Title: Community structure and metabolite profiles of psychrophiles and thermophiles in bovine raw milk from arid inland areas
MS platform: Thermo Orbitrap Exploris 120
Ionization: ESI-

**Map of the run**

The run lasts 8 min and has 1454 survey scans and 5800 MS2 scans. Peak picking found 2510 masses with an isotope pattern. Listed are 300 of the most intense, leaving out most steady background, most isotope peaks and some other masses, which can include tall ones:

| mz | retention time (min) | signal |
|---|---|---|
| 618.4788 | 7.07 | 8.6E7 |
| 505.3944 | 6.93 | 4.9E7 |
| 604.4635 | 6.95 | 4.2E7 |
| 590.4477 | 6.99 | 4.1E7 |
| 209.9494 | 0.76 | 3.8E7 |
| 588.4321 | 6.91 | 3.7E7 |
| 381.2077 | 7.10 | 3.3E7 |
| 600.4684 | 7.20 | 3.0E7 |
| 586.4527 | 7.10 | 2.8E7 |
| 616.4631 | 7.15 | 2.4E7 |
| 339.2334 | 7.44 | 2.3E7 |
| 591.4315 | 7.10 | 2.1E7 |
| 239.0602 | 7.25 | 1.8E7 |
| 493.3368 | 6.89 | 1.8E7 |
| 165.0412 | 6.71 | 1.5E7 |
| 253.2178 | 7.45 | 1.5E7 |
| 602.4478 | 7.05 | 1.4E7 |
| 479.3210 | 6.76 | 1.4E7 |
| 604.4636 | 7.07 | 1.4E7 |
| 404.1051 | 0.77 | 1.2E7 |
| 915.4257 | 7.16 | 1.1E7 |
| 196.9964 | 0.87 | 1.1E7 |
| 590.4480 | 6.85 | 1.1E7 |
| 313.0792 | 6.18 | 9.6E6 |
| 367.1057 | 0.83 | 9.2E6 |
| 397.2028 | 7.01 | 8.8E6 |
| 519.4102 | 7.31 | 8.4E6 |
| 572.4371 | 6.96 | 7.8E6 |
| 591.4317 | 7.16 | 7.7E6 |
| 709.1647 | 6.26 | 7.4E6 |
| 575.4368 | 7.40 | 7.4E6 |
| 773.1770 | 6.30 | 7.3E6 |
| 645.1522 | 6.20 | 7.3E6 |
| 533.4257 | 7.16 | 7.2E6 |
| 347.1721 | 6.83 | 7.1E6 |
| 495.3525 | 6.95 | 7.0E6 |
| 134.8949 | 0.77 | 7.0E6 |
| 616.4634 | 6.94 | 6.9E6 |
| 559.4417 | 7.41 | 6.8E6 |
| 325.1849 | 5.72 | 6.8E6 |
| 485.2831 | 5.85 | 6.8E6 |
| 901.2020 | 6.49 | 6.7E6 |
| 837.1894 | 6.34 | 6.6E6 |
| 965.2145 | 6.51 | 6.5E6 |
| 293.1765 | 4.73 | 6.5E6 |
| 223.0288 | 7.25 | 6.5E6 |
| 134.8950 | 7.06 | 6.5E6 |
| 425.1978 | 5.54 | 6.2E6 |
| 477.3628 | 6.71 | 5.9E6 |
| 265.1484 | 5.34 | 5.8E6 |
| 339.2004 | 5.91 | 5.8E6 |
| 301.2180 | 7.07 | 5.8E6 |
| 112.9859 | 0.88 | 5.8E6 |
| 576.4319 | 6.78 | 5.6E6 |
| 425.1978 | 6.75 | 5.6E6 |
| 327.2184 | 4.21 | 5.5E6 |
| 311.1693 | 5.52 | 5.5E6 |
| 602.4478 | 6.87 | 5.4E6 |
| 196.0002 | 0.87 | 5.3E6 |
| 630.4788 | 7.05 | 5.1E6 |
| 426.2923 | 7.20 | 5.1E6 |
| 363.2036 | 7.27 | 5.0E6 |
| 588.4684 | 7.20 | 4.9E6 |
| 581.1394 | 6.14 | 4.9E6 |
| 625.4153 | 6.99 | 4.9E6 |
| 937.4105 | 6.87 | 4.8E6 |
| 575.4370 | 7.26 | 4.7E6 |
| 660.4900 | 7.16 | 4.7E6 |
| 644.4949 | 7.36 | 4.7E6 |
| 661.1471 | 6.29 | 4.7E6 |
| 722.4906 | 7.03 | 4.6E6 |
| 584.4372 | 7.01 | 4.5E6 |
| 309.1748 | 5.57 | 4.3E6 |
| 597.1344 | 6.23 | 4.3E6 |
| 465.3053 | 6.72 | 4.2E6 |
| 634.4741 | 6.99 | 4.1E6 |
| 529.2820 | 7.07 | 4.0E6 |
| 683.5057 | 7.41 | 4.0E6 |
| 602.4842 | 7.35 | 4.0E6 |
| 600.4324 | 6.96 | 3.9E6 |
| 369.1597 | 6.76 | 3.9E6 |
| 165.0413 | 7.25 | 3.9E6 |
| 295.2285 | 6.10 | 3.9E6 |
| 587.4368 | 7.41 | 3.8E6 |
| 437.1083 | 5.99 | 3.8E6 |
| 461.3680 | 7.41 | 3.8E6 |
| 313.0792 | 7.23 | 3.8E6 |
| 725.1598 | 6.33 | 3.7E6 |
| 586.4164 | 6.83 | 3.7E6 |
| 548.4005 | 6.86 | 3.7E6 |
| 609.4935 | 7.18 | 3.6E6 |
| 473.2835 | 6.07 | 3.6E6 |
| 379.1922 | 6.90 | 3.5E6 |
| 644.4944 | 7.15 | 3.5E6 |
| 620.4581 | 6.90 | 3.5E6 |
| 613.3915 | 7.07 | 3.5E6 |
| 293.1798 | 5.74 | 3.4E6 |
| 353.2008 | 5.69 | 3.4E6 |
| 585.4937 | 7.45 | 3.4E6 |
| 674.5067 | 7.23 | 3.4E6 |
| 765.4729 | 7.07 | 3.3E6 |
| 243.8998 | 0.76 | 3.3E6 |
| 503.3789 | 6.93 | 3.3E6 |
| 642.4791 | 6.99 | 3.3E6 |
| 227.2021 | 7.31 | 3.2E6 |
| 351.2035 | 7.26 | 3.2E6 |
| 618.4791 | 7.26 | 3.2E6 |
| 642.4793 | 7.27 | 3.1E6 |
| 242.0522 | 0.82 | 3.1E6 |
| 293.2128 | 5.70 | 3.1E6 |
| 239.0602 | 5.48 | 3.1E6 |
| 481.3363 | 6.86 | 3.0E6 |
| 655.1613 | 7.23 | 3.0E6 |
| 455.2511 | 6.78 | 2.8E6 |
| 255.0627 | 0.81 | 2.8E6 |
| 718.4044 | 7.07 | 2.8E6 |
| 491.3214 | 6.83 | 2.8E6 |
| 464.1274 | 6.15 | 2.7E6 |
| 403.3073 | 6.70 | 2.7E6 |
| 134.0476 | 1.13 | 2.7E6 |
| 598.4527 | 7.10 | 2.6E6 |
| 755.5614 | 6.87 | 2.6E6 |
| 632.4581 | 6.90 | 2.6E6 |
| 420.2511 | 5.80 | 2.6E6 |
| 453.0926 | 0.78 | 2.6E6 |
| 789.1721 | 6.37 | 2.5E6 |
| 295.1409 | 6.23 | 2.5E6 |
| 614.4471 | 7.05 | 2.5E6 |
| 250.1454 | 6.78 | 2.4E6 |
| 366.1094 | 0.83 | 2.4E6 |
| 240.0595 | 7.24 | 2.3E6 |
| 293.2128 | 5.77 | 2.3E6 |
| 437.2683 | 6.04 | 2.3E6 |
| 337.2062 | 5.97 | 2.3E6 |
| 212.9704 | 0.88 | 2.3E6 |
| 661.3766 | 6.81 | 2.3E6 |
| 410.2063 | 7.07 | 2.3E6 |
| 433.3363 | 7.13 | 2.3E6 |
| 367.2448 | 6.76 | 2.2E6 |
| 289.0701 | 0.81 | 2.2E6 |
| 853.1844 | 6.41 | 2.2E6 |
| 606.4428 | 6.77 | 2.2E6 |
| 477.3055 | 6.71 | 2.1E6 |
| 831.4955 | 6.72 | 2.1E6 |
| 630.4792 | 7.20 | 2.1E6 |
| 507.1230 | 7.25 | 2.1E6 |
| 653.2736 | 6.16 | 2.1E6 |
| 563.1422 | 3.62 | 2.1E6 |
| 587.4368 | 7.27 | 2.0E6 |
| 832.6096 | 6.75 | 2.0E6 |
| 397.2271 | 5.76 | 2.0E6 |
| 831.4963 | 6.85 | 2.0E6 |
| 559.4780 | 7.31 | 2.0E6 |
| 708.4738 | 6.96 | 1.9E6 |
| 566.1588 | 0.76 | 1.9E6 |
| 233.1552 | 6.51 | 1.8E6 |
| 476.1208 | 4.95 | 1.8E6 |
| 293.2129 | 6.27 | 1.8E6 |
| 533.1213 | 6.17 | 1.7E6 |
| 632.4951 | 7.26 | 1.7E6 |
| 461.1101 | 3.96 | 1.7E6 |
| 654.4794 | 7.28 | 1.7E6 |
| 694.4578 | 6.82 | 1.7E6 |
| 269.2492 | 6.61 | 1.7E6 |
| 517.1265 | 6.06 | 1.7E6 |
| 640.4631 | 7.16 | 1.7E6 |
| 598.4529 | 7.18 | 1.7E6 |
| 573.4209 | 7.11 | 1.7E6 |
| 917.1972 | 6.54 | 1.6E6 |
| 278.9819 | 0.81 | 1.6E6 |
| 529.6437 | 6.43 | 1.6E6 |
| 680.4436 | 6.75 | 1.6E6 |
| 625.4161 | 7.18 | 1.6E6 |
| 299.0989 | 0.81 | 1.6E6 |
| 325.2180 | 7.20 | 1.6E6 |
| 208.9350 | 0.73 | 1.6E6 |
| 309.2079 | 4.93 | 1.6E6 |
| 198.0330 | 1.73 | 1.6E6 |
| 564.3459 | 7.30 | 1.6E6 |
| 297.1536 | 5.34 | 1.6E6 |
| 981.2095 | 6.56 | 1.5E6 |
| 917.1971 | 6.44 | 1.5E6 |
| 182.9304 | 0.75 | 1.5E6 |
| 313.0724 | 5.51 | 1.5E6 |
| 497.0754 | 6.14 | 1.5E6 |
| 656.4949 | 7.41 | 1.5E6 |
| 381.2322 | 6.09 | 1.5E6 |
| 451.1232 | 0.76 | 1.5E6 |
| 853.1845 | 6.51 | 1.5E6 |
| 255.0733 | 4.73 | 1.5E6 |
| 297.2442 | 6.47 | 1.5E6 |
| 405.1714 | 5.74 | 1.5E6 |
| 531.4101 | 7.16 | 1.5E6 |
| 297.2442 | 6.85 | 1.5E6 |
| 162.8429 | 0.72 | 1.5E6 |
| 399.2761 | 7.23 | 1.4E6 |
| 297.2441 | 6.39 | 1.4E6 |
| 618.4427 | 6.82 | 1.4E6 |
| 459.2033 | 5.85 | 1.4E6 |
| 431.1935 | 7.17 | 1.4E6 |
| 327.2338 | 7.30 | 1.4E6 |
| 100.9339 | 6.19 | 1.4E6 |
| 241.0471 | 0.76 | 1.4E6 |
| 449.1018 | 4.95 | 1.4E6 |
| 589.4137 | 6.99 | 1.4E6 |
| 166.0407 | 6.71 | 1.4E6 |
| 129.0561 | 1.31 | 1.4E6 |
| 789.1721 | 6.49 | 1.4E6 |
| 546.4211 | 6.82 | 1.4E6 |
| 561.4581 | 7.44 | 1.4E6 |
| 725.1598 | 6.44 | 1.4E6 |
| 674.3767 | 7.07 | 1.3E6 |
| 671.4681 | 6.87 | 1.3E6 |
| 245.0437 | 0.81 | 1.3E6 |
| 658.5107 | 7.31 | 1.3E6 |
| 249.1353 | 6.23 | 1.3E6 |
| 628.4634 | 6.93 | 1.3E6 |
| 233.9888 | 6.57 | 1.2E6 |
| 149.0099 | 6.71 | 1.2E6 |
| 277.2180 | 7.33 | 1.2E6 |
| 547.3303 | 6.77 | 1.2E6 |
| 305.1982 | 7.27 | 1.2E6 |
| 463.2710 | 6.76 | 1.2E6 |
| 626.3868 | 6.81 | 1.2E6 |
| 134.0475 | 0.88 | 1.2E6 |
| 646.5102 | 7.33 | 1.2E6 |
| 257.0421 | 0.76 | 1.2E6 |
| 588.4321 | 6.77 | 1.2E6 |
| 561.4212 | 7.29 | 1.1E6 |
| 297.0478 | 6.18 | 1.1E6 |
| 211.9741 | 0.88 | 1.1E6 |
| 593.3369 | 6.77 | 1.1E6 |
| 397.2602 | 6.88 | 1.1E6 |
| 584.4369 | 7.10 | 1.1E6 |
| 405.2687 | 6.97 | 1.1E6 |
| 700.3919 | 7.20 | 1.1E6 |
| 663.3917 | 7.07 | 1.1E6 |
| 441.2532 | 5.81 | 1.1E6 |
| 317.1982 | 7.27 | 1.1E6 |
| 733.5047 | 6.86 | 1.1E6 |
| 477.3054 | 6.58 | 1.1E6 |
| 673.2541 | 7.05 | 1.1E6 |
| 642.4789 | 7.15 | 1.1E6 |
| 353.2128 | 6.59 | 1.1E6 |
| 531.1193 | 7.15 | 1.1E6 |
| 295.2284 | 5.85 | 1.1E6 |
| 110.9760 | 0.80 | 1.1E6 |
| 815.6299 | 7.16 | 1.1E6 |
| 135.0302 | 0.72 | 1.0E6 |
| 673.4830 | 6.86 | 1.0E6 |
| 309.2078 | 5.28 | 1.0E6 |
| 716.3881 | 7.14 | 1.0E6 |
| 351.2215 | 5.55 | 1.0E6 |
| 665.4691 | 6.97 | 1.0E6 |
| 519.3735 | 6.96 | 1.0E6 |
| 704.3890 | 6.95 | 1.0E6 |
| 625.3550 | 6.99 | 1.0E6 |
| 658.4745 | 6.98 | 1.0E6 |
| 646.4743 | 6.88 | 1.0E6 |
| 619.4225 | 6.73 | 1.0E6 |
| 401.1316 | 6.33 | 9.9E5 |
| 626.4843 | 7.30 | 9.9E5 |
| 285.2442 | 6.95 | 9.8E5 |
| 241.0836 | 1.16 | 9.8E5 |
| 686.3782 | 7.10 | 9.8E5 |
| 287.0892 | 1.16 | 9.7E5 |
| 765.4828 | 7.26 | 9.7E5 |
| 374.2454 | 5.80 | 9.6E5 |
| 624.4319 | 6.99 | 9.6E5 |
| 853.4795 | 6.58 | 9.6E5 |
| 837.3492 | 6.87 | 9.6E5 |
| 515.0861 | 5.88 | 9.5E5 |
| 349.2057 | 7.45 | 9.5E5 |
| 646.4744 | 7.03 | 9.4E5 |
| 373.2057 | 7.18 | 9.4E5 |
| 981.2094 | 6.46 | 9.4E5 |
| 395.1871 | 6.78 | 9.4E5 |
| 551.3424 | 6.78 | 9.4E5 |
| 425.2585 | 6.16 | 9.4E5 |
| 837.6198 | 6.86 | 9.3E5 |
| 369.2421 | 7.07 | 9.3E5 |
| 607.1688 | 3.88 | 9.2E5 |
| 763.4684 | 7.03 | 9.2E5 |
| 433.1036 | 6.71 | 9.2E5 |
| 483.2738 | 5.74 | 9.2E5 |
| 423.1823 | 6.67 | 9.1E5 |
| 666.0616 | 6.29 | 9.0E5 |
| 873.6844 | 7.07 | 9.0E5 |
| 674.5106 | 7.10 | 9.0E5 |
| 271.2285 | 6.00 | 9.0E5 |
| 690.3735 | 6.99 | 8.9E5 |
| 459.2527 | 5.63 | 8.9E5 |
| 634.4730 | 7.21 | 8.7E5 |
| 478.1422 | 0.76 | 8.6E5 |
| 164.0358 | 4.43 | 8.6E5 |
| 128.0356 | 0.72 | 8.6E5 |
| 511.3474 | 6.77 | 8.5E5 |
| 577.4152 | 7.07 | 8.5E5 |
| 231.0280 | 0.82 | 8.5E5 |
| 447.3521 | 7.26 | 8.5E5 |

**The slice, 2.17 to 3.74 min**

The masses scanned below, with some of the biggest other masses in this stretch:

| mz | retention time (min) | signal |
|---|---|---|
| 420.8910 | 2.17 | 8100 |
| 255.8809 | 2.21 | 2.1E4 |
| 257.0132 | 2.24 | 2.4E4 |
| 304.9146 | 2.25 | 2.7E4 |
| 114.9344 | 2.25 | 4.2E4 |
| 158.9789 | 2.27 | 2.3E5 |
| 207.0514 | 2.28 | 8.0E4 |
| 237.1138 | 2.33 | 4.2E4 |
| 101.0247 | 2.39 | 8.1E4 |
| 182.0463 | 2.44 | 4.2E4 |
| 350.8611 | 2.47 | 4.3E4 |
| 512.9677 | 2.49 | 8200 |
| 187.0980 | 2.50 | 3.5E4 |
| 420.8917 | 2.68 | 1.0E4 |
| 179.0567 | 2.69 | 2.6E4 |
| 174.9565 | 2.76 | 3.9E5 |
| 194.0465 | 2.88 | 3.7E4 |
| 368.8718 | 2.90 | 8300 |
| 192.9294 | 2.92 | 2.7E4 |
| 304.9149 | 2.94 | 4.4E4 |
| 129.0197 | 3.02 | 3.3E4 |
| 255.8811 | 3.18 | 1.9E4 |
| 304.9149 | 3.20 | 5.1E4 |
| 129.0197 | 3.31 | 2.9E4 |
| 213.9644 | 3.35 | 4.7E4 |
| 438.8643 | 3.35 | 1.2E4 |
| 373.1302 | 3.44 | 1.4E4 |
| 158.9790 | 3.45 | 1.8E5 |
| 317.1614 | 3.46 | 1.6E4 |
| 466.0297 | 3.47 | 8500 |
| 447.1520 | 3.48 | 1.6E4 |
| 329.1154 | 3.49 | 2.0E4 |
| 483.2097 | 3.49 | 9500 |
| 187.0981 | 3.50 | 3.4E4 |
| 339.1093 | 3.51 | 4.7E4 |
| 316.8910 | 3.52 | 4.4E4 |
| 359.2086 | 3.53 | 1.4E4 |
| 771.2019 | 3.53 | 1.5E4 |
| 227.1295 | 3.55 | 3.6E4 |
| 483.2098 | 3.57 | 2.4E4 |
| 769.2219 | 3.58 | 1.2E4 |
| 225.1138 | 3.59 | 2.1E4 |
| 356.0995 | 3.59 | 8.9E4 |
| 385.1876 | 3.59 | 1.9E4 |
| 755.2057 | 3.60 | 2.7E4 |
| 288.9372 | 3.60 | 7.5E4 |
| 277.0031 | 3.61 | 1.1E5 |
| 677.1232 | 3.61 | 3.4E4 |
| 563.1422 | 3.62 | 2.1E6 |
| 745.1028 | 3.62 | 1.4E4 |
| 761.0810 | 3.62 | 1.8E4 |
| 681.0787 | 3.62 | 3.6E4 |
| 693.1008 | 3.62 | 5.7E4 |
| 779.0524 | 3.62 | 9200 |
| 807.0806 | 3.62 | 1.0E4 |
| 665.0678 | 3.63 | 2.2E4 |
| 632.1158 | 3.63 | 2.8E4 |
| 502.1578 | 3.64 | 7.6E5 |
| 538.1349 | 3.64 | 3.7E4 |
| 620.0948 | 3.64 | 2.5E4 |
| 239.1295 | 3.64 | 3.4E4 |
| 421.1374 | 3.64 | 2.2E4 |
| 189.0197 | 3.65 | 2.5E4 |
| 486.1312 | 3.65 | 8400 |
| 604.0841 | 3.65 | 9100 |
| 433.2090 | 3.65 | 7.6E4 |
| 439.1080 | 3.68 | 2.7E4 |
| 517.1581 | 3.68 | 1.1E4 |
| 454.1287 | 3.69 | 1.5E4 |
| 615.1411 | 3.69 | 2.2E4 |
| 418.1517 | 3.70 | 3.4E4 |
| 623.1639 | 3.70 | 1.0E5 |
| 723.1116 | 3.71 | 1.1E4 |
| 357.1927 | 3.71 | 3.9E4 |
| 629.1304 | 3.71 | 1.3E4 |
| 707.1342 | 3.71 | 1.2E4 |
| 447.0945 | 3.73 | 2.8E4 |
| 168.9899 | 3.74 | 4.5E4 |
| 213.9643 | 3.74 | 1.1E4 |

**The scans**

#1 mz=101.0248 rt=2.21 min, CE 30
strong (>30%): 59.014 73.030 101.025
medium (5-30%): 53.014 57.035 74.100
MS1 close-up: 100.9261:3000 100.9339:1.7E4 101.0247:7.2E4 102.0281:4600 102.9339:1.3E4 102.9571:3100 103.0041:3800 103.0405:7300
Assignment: The ion is C4H5O3-.
Peaks: 57.035 = C3H5O- | 59.014 = C2H3O2- | 73.030 = C3H5O2- | 101.025 = precursor

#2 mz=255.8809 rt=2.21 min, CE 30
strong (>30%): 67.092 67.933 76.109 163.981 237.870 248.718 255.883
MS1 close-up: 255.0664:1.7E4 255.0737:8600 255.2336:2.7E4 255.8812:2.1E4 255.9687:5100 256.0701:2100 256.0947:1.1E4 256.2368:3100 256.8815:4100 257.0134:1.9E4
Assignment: Likely inorganic or metal-containing ion. The spectrum may be mixed.

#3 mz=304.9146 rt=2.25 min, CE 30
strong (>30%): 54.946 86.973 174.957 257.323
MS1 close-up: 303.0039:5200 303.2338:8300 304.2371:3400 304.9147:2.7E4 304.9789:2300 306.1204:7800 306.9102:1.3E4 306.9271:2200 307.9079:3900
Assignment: Likely inorganic or metal-containing ion.

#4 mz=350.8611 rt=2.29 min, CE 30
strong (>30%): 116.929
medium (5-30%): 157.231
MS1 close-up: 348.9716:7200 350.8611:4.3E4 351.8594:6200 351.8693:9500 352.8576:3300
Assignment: Likely inorganic or metal-containing ion. This scan alone may not settle the call.

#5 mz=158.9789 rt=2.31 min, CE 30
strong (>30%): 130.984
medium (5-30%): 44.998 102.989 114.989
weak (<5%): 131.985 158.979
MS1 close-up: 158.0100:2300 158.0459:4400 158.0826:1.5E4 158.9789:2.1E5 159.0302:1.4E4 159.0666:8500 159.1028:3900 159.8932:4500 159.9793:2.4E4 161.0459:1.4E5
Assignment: Probably not a sample metabolite as such: magnesium adduct ion, MgC3H3O6-.

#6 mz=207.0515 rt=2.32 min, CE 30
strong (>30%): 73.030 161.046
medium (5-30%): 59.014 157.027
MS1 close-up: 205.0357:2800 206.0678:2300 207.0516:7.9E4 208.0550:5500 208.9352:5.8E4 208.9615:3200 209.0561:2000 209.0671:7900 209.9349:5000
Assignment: The ion is C7H11O7-.
Peaks: 59.014 = C2H3O2- | 73.030 = C3H5O2- | 161.046 = C6H9O5-

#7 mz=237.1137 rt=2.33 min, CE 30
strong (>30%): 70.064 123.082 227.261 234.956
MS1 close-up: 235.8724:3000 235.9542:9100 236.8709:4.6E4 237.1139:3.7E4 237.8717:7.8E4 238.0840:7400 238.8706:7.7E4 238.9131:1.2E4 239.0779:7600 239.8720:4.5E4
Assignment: The ion is C13H17O4-. The spectrum may be mixed.

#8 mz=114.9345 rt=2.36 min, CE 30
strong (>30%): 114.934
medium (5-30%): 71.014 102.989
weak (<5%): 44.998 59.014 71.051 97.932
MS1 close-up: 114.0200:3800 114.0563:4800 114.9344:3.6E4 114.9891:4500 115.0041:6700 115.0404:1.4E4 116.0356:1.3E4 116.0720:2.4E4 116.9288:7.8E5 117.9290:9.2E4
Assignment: Not annotated.

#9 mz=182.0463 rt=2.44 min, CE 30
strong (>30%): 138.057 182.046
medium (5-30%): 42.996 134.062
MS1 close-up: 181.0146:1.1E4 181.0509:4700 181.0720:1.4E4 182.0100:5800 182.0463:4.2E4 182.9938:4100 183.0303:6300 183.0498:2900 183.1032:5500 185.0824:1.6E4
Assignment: Likely formula C8H9NO4 ([M-H]-, ion C8H8NO4-).
Peaks: 138.057 = C7H8NO2- | 182.046 = precursor

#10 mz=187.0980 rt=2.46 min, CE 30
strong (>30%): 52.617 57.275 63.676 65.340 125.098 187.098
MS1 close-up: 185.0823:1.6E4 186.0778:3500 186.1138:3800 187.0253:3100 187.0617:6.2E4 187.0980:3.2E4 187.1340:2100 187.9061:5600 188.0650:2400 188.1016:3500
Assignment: The ion is C9H15O4-. This scan alone may not settle the call. The spectrum may be mixed.

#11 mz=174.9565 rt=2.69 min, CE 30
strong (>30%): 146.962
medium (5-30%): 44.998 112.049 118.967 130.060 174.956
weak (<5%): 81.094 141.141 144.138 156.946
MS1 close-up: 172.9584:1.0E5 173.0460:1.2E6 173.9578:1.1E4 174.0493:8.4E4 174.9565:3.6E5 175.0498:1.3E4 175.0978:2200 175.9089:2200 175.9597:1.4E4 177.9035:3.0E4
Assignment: Likely inorganic or metal-containing ion. This scan alone may not settle the call.

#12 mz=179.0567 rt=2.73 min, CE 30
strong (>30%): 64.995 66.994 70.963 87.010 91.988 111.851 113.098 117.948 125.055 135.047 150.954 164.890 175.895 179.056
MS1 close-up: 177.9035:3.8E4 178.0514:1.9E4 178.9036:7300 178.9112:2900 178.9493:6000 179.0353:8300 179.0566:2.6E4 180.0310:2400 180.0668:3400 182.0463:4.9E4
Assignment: Best ion formula, uncertain: C6H11O6-. Some main peaks are unassigned, so the spectrum may be mixed.

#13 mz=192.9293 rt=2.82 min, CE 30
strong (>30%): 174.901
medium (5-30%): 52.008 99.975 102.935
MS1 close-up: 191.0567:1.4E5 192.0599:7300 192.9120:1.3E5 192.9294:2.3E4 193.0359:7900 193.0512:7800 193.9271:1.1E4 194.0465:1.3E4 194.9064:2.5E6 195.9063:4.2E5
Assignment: Likely inorganic or metal-containing ion. The spectrum may be mixed.

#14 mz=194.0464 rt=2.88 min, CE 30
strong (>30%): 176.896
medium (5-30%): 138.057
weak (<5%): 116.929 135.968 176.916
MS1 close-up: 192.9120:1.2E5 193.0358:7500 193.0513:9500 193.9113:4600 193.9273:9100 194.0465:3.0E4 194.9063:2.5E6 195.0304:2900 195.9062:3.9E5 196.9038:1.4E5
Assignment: Best ion formula, uncertain: C9H8NO4-. This scan alone may not settle the call. Some main peaks are unassigned, so the spectrum may be mixed.

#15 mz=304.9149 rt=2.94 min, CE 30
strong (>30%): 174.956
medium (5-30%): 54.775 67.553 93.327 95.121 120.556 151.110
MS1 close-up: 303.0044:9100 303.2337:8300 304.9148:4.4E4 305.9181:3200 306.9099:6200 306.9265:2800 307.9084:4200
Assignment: Likely inorganic or metal-containing ion. This scan alone may not settle the call.

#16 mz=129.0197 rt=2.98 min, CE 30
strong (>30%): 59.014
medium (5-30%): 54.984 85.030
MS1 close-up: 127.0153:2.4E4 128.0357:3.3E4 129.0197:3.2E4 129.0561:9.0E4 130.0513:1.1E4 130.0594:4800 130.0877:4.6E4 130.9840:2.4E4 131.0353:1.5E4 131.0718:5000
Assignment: The ion is C5H5O4-.
Peaks: 59.014 = C2H3O2- | 85.030 = C4H5O2-

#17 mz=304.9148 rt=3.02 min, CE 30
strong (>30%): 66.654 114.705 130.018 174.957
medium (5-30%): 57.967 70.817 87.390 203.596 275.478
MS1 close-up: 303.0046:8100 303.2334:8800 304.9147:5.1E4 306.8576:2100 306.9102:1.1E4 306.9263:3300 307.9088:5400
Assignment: Likely inorganic or metal-containing ion. This scan alone may not settle the call.

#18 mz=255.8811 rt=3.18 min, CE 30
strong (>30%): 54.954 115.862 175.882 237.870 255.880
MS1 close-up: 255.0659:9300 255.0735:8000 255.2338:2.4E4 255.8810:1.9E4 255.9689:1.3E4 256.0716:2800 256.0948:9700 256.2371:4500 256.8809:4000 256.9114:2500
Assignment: Likely inorganic or metal-containing ion. The spectrum may be mixed.

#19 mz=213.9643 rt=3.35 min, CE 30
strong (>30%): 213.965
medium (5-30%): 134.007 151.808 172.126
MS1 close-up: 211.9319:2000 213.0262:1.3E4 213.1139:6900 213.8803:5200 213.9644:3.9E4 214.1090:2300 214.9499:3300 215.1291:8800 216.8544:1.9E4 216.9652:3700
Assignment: Best ion formula, uncertain: C7H4NO3S2-.

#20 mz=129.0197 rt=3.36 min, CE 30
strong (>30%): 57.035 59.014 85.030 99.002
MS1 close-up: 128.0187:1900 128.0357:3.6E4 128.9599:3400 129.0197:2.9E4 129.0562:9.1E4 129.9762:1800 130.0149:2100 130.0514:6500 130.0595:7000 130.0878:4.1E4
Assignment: Likely formula C5H6O4 ([M-H]-, ion C5H5O4-). The spectrum may be mixed.
Peaks: 57.035 = C3H5O- | 59.014 = C2H3O2- | 85.030 = C4H5O2-
Ranked candidates for C5H6O4 [M-H]-: 3-hydroxy-2,3-dihydrofuran-2-carboxylic acid, O=C(O)C1OC=CC1O (in silico) 4% | 4-hydroxy-2,3-dioxopentanal, CC(O)C(=O)C(=O)C=O 3% | 4-hydroxyoxane-2,6-dione, O=C1CC(O)CC(=O)O1 (in silico) 3% | not listed 90%

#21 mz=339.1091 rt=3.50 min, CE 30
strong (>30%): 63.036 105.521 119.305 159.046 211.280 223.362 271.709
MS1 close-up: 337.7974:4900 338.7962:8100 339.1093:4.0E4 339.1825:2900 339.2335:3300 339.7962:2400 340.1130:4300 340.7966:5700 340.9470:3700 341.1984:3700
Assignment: Best ion formula, uncertain: C16H19O8-. This scan alone may not settle the call. Some main peaks are unassigned, so the spectrum may be mixed.

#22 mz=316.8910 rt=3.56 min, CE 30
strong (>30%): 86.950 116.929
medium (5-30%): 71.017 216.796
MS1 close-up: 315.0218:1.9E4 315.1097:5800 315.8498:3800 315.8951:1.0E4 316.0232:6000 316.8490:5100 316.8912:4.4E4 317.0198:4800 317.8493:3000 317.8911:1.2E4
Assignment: Likely inorganic or metal-containing ion.

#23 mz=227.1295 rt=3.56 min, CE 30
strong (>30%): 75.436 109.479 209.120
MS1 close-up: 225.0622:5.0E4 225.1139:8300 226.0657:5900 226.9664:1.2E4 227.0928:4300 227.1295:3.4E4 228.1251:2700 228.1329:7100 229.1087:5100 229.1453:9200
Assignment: The ion is C12H19O4-. This scan alone may not settle the call.

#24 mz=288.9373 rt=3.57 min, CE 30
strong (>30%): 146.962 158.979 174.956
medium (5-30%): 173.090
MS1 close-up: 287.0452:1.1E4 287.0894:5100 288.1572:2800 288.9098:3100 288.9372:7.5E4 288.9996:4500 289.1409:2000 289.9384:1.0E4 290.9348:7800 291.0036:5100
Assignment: Likely inorganic or metal-containing ion.

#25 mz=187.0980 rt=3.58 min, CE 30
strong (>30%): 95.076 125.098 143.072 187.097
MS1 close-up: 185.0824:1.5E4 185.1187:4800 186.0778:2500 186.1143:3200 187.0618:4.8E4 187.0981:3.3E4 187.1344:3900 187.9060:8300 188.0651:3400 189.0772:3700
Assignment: Likely formula C9H16O4 ([M-H]-, ion C9H15O4-). The spectrum may be mixed.
Peaks: 125.098 = C8H13O- | 143.072 = C7H11O3- | 187.097 = precursor

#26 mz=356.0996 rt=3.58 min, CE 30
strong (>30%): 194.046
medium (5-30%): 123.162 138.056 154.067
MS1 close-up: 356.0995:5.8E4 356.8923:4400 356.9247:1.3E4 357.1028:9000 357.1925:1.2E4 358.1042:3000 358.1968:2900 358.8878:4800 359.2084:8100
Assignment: Likely HMBOA + O-Hex, COc1ccc2c(c1)OC(OC1OC(CO)C(O)C(O)C1O)C(=O)N2 or a close isomer (C15H19NO9, [M-H]-).
Peaks: 138.056 = C7H8NO2- | 154.067 = C11H8N- | 194.046 = C9H8NO4-
Ranked candidates for C15H19NO9 [M-H]-: HMBOA + O-Hex, COc1ccc2c(c1)OC(OC1OC(CO)C(O)C(O)C1O)C(=O)N2 47% | not listed 53%

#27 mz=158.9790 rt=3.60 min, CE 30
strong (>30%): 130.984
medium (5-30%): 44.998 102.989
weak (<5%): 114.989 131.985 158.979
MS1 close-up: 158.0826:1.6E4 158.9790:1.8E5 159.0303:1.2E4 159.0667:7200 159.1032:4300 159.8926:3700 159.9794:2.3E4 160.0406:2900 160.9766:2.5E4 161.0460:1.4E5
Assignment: Probably not a sample metabolite as such: magnesium adduct ion, MgC3H3O6-.

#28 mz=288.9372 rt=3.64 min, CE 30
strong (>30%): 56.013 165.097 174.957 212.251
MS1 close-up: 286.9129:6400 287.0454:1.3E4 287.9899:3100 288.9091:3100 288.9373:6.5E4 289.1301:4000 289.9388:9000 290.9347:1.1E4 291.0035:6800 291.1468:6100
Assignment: Likely inorganic or metal-containing ion. This scan alone may not settle the call.

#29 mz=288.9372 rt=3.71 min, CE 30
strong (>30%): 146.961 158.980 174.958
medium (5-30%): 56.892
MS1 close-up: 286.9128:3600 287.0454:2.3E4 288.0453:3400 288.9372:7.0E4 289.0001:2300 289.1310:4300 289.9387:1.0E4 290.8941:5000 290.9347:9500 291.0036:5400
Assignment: Likely inorganic or metal-containing ion.

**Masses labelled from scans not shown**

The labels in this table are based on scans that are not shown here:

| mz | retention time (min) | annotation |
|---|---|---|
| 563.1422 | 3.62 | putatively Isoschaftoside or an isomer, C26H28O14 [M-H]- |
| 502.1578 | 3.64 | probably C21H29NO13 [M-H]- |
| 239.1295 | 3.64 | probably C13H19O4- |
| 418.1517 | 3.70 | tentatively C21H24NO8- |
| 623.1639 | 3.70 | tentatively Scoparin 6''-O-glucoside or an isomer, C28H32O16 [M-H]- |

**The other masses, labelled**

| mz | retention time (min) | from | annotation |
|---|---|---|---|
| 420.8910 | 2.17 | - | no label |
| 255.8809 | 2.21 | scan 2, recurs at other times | probably an inorganic or metal-containing ion (perhaps background, or a peak's tail) |
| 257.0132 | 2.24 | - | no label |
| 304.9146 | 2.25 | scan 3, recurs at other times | probably an inorganic or metal-containing ion (perhaps background, or a peak's tail) |
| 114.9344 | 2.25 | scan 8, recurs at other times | no label (perhaps background, or a peak's tail) |
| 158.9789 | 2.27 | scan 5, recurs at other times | probably a magnesium adduct ion (perhaps background, or a peak's tail) |
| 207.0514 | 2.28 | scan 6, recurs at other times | C7H11O7- (perhaps background, or a peak's tail) |
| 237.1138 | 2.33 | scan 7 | probably C13H17O4- (the spectrum may be mixed) |
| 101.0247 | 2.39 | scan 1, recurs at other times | C4H5O3- (perhaps background, or a peak's tail) |
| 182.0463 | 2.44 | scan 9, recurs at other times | probably C8H9NO4 [M-H]- (perhaps background, or a peak's tail) |
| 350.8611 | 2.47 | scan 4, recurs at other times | probably an inorganic or metal-containing ion (perhaps background, or a peak's tail) |
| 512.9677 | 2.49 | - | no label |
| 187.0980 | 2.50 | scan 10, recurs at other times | probably C9H15O4- (the spectrum may be mixed) (perhaps background, or a peak's tail) |
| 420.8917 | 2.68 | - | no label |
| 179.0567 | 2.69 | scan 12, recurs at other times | tentatively C6H11O6- (the spectrum may be mixed) (perhaps background, or a peak's tail) |
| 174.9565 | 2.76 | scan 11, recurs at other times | probably an inorganic or metal-containing ion (perhaps background, or a peak's tail) |
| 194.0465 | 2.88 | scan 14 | tentatively C9H8NO4- (the spectrum may be mixed) |
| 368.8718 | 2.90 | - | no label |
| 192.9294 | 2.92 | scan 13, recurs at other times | probably an inorganic or metal-containing ion (perhaps background, or a peak's tail) |
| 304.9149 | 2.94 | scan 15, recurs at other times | probably an inorganic or metal-containing ion (perhaps background, or a peak's tail) |
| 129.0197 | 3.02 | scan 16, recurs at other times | C5H5O4- (perhaps background, or a peak's tail) |
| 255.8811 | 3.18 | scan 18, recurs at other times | probably an inorganic or metal-containing ion (perhaps background, or a peak's tail) |
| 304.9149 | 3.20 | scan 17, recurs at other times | probably an inorganic or metal-containing ion (perhaps background, or a peak's tail) |
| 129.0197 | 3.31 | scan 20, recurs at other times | probably C5H6O4 [M-H]- (the spectrum may be mixed) (perhaps background, or a peak's tail) |
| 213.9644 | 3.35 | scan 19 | tentatively C7H4NO3S2- |
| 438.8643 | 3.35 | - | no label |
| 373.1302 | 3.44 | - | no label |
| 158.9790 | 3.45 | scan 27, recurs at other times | probably a magnesium adduct ion (perhaps background, or a peak's tail) |
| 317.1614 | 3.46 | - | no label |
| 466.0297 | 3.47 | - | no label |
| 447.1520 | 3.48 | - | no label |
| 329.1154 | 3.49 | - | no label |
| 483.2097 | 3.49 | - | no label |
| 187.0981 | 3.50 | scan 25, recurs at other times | probably C9H16O4 [M-H]- (the spectrum may be mixed) (perhaps background, or a peak's tail) |
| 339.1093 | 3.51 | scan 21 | tentatively C16H19O8- (the spectrum may be mixed) |
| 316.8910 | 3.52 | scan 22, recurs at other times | probably an inorganic or metal-containing ion (perhaps background, or a peak's tail) |
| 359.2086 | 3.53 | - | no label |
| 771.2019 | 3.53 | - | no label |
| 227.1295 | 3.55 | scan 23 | probably C12H19O4- |
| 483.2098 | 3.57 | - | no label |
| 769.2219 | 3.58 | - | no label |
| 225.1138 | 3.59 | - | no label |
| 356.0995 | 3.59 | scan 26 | likely HMBOA + O-Hex or an isomer, C15H19NO9 [M-H]- |
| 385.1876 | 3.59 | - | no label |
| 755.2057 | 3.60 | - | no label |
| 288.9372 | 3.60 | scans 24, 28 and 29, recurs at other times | probably an inorganic or metal-containing ion (perhaps background, or a peak's tail) |
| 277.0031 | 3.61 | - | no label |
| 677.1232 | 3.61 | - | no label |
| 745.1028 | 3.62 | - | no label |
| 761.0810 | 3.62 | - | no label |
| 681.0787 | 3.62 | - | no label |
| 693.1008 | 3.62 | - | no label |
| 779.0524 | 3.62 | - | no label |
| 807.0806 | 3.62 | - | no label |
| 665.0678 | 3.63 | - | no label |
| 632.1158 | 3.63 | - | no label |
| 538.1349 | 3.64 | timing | probably [M+Cl]- of the molecule that gives 502.1578 (C21H29NO13) |
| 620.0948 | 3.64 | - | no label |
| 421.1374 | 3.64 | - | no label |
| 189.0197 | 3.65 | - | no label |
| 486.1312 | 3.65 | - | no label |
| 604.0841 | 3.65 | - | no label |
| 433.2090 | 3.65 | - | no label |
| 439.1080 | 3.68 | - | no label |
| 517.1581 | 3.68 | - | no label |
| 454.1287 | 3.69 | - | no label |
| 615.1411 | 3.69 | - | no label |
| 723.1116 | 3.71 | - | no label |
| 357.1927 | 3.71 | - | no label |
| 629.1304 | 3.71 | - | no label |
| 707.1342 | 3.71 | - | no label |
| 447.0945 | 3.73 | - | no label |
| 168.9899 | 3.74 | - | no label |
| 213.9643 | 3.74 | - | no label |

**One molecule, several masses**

- At 3.64 min, 2 masses probably come from one molecule, C21H29NO13: 502.1578 [M-H]- and 538.1349 [M+Cl]-.